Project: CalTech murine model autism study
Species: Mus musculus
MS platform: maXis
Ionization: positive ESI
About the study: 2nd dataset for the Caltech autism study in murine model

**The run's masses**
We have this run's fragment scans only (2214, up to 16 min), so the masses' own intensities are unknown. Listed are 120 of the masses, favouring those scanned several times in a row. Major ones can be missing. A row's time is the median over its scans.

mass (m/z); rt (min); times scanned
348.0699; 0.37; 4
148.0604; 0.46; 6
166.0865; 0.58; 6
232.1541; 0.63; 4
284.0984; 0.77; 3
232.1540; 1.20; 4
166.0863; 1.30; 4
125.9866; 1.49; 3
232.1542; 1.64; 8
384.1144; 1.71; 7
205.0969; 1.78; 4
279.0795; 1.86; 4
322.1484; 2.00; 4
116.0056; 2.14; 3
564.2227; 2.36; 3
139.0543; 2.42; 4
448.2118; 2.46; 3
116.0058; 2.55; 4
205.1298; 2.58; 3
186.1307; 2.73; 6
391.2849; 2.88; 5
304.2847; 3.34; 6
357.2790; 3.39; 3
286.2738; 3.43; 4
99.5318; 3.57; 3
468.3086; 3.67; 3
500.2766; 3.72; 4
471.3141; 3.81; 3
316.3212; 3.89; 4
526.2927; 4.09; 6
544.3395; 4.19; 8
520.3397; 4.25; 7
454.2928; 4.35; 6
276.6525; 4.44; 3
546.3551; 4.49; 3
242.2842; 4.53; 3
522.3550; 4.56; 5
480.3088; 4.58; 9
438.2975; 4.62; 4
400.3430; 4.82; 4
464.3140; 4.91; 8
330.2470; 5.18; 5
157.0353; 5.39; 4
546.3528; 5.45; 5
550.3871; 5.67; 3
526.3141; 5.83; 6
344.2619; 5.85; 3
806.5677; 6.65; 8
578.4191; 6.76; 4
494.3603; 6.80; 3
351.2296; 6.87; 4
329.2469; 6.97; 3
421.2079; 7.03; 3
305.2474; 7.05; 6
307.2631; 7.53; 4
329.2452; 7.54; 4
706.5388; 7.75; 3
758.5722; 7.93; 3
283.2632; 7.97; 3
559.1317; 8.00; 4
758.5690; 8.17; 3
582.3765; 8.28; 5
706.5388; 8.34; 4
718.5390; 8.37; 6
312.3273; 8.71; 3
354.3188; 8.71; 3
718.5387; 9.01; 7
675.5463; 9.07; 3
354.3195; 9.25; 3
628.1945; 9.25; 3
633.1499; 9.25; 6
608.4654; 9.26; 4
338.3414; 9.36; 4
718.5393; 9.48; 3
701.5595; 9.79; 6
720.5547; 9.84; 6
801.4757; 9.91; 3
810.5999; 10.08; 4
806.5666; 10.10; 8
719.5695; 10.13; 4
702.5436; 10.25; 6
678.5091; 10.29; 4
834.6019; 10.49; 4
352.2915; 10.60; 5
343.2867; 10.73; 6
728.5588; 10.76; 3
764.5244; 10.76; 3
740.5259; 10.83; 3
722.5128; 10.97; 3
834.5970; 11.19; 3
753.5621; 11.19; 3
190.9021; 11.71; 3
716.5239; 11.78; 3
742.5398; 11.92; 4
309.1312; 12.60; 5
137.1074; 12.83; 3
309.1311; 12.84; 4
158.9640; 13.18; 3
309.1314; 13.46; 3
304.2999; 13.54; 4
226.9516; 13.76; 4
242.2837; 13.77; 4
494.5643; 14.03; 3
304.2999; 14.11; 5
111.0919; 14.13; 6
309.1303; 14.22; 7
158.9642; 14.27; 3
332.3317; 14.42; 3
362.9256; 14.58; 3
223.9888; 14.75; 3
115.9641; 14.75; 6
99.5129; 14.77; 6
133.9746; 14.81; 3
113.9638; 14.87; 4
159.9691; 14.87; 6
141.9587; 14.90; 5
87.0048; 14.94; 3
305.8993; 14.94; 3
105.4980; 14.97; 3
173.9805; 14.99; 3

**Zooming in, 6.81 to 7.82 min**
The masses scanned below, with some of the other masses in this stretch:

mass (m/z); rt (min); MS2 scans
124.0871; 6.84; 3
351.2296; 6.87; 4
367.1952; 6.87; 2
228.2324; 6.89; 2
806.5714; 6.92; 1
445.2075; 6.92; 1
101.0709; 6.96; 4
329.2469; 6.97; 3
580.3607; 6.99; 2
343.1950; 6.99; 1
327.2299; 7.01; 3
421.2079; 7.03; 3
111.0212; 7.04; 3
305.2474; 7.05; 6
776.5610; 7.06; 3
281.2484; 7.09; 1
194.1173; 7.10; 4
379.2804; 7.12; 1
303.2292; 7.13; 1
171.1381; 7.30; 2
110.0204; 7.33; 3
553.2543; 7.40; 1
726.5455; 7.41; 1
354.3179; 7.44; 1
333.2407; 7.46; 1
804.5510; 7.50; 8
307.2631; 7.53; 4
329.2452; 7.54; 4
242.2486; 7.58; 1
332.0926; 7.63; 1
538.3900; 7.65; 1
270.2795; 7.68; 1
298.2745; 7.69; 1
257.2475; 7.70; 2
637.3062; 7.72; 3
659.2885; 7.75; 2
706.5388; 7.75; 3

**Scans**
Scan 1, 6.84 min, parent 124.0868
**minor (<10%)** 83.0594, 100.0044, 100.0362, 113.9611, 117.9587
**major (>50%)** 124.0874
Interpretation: Ion formula probably C6H10N3+.

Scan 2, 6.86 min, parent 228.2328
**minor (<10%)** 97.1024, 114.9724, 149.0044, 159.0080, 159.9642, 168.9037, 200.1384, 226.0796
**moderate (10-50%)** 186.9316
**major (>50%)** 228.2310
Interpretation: Ion formula probably C14H30NO+. This scan alone may not settle the call.

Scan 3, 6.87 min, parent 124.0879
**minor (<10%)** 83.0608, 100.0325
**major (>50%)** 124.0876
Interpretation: Ion formula probably C6H10N3+. This scan alone may not settle the call.

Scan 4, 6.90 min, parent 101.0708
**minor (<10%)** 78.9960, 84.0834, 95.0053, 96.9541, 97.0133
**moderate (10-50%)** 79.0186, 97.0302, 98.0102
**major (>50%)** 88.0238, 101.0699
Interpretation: C4H9N2O+; most likely C4H8N2O as [M+H]+. No structure assigned. Much of the strong signal is not assigned to this ion.

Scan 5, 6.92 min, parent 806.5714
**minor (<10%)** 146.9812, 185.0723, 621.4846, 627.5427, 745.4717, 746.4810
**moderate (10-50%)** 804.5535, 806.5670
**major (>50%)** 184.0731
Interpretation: C46H81NO8P+; most likely C46H80NO8P as [M+H]+. No structure assigned. Estimated probability 0.92.
Annotated peaks:
- 184.0731 C5H15NO4P+
- 806.5670 C46H81NO8P+ precursor

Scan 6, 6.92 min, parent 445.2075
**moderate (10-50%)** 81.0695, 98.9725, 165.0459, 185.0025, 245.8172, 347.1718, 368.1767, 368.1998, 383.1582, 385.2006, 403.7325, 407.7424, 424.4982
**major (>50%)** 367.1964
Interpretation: Small ions: 81.0695 C6H9+. No formula scored well. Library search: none.

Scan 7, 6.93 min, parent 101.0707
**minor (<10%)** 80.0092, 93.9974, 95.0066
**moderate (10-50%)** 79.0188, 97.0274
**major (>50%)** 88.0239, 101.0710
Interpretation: C4H9N2O+; most likely C4H8N2O as [M+H]+. No structure assigned.

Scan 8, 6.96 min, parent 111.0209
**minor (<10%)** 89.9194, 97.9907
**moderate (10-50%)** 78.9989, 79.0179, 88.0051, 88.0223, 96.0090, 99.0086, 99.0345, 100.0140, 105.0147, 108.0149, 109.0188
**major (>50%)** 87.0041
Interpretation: Ion formula probably C2H8O3P+. This scan alone may not settle the call. Much of the strong signal is not assigned to this ion.

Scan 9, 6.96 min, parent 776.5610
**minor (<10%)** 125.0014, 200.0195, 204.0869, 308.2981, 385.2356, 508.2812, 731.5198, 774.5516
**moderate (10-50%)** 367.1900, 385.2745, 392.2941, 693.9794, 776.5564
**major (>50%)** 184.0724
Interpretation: Ion formula probably C45H79NO7P+. Estimated probability 0.83. Class: Glycerophospholipids.
Annotated peaks:
- 184.0724 C5H15NO4P+
- 367.1900 C23H27O4+
- 385.2745 C25H37O3+
- 508.2812 C27H43NO6P+

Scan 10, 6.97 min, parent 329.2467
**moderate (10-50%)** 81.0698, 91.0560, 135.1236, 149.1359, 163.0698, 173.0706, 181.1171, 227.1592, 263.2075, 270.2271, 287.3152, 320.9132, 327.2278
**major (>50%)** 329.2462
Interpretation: Composition C22H33O2+; not identified further. This scan alone may not settle the call. Much of the strong signal is not assigned to this ion.

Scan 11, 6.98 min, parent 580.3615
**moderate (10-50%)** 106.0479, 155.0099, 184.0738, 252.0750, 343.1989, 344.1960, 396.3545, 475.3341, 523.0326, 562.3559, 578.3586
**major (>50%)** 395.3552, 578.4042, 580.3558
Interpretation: Composition C28H55NO9P+; not identified further. This scan alone may not settle the call.

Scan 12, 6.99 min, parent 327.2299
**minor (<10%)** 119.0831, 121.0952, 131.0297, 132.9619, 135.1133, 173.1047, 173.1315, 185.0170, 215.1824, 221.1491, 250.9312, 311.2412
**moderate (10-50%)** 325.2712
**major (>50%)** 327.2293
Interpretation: Ion formula probably C20H32NaO2+. This scan alone may not settle the call.

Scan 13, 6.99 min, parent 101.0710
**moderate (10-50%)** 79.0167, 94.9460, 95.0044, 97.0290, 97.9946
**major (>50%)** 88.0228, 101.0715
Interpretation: C4H9N2O+; most likely C4H8N2O as [M+H]+. No structure assigned. Much of the strong signal is not assigned to this ion.

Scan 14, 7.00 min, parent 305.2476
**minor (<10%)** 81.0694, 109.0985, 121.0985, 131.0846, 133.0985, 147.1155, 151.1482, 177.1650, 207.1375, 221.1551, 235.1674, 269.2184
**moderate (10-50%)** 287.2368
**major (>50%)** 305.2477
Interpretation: Composition C20H33O2+; not identified further.

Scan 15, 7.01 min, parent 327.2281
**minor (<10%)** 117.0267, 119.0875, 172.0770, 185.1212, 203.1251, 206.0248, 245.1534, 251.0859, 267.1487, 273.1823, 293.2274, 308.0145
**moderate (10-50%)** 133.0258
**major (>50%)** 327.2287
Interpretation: Ion formula probably C20H32NaO2+. This scan alone may not settle the call.

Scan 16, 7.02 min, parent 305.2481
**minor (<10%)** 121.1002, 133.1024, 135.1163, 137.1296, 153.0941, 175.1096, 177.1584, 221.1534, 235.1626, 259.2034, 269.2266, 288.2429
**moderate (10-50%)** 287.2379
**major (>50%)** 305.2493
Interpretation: Composition C20H33O2+; not identified further. Estimated probability 1.00.
Annotated peaks:
- 121.1002 C9H13+ loss of C11H20O2
- 135.1163 C10H15+ loss of C10H18O2
- 221.1534 C14H21O2+ loss of C6H12
- 259.2034 C18H27O+ loss of C2H6O
- 269.2266 C20H29+ loss of 2 H2O
- 287.2379 C20H31O+ loss of H2O
- 305.2493 C20H33O2+ precursor

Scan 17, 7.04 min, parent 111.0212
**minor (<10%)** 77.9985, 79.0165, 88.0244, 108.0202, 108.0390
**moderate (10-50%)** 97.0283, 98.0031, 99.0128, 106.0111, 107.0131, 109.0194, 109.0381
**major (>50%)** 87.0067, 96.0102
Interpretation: Ion formula probably C2H8O3P+. This scan alone may not settle the call. Much of the strong signal is not assigned to this ion.

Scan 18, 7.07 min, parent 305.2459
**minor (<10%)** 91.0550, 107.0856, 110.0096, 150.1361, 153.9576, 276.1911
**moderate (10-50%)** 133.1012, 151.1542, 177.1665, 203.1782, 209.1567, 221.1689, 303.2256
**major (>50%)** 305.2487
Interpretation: Ion formula probably C20H33O2+. This scan alone may not settle the call.

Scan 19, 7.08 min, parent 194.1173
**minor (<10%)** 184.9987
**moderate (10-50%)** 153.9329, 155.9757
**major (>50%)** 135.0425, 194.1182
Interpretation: Composition C11H16NO2+; not identified further. This scan alone may not settle the call.

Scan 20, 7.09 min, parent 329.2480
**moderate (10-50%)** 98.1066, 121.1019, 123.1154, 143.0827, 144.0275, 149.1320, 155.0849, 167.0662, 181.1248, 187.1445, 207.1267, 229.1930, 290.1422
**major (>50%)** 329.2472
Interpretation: Composition C22H33O2+; not identified further.

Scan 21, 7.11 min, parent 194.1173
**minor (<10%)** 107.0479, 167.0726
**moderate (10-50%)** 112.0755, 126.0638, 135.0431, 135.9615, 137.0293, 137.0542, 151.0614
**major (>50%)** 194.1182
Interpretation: C11H16NO2+; most likely C11H15NO2 as [M+H]+. No structure assigned. Estimated probability 0.83.
Annotated peaks:
- 107.0479 C7H7O+ loss of C4H9NO
- 112.0755 C6H10NO+ loss of C5H6O
- 135.0431 C8H7O2+ loss of C3H9N
- 151.0614 C8H9NO2+•
- 194.1182 C11H16NO2+ precursor

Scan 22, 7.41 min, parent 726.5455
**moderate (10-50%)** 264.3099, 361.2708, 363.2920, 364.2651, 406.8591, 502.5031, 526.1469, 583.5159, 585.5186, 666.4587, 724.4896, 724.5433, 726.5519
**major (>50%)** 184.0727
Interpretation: Ion formula probably C41H77NO7P+. Estimated probability 0.58. Class: Glycerophospholipids.
Annotated peaks:
- 184.0727 C5H15NO4P+
- 361.2708 C23H37O3+
- 363.2920 C26H37N+•
- 364.2651 C25H34NO+
- 666.4587 C38H67O7P+•

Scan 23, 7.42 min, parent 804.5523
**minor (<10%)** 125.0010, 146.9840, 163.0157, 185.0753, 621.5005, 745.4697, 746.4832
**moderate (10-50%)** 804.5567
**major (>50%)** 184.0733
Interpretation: Lipid PC 38:7 (C46H78NO8P, [M+H]+); chains and positions are not fixed. Estimated probability 0.91.
Annotated peaks:
- 184.0733 C5H15NO4P+
- 804.5567 C46H79NO8P+ precursor

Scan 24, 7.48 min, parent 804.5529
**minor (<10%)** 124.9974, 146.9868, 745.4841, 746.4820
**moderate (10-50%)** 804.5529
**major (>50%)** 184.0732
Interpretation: C46H79NO8P+; most likely C46H78NO8P as [M+H]+. No structure assigned. Estimated probability 1.00.
Annotated peaks:
- 184.0732 C5H15NO4P+
- 745.4841 C43H70O8P+ loss of C3H9N
- 804.5529 C46H79NO8P+ precursor

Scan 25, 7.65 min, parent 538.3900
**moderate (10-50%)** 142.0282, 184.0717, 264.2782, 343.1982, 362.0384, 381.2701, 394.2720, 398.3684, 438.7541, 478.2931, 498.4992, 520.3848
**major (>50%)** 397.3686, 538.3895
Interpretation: Ion formula probably C27H57NO7P+. This scan alone may not settle the call.

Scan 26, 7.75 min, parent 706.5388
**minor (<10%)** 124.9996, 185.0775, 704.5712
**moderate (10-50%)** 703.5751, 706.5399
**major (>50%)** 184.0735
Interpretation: [M+H]+ of PC 30:0, C38H76NO8P (rule-based lipid annotation). Sum composition; the individual chains are not resolved.
Annotated peaks:
- 124.9996 C2H6O4P+
- 184.0735 C5H15NO4P+
- 706.5399 C38H77NO8P+ precursor

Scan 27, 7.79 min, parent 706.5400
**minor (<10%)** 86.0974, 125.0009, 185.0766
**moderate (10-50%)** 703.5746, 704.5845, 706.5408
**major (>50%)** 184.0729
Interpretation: phosphatidylcholine; PC 30:0; C38H76NO8P; [M+H]+. Sum composition; the individual chains are not resolved.
Annotated peaks:
- 184.0729 C5H15NO4P+
- 706.5408 C38H77NO8P+ precursor

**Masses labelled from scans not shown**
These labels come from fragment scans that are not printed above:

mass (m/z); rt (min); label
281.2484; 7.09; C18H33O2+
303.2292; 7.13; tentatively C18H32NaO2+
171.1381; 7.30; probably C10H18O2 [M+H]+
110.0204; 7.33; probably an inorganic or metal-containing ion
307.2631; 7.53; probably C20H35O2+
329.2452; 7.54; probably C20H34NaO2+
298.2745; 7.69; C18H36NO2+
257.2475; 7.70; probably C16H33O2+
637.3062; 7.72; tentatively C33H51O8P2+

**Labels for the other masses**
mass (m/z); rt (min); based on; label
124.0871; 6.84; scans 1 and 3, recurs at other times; tentatively C6H10N3+ (perhaps background, or a peak's tail)
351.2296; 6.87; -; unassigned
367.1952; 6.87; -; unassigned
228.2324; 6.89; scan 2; tentatively C14H30NO+
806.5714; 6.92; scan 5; probably C46H80NO8P [M+H]+
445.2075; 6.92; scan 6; unassigned
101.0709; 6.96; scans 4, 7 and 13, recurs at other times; probably C4H8N2O [M+H]+ (the spectrum may be mixed) (perhaps background, or a peak's tail)
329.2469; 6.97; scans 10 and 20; probably C22H33O2+ (the spectrum may be mixed)
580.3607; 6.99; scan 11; probably C28H55NO9P+
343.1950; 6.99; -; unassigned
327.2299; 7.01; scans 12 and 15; tentatively C20H32NaO2+
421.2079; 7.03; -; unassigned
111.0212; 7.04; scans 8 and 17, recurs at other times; tentatively C2H8O3P+ (the spectrum may be mixed) (perhaps background, or a peak's tail)
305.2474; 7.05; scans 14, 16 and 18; probably C20H33O2+
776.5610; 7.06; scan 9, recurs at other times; tentatively C45H79NO7P+ (perhaps background, or a peak's tail)
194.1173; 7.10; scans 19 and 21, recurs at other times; probably C11H15NO2 [M+H]+ (perhaps background, or a peak's tail)
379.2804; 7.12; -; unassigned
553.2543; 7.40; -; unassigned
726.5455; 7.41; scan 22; tentatively C41H77NO7P+
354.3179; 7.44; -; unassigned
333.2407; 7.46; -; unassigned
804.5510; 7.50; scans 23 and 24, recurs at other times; PC 38:7, C46H78NO8P [M+H]+ (perhaps background, or a peak's tail)
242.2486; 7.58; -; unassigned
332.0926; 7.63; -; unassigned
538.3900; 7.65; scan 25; tentatively C27H57NO7P+
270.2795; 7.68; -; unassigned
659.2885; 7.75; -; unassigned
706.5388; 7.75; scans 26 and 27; PC 30:0, C38H76NO8P [M+H]+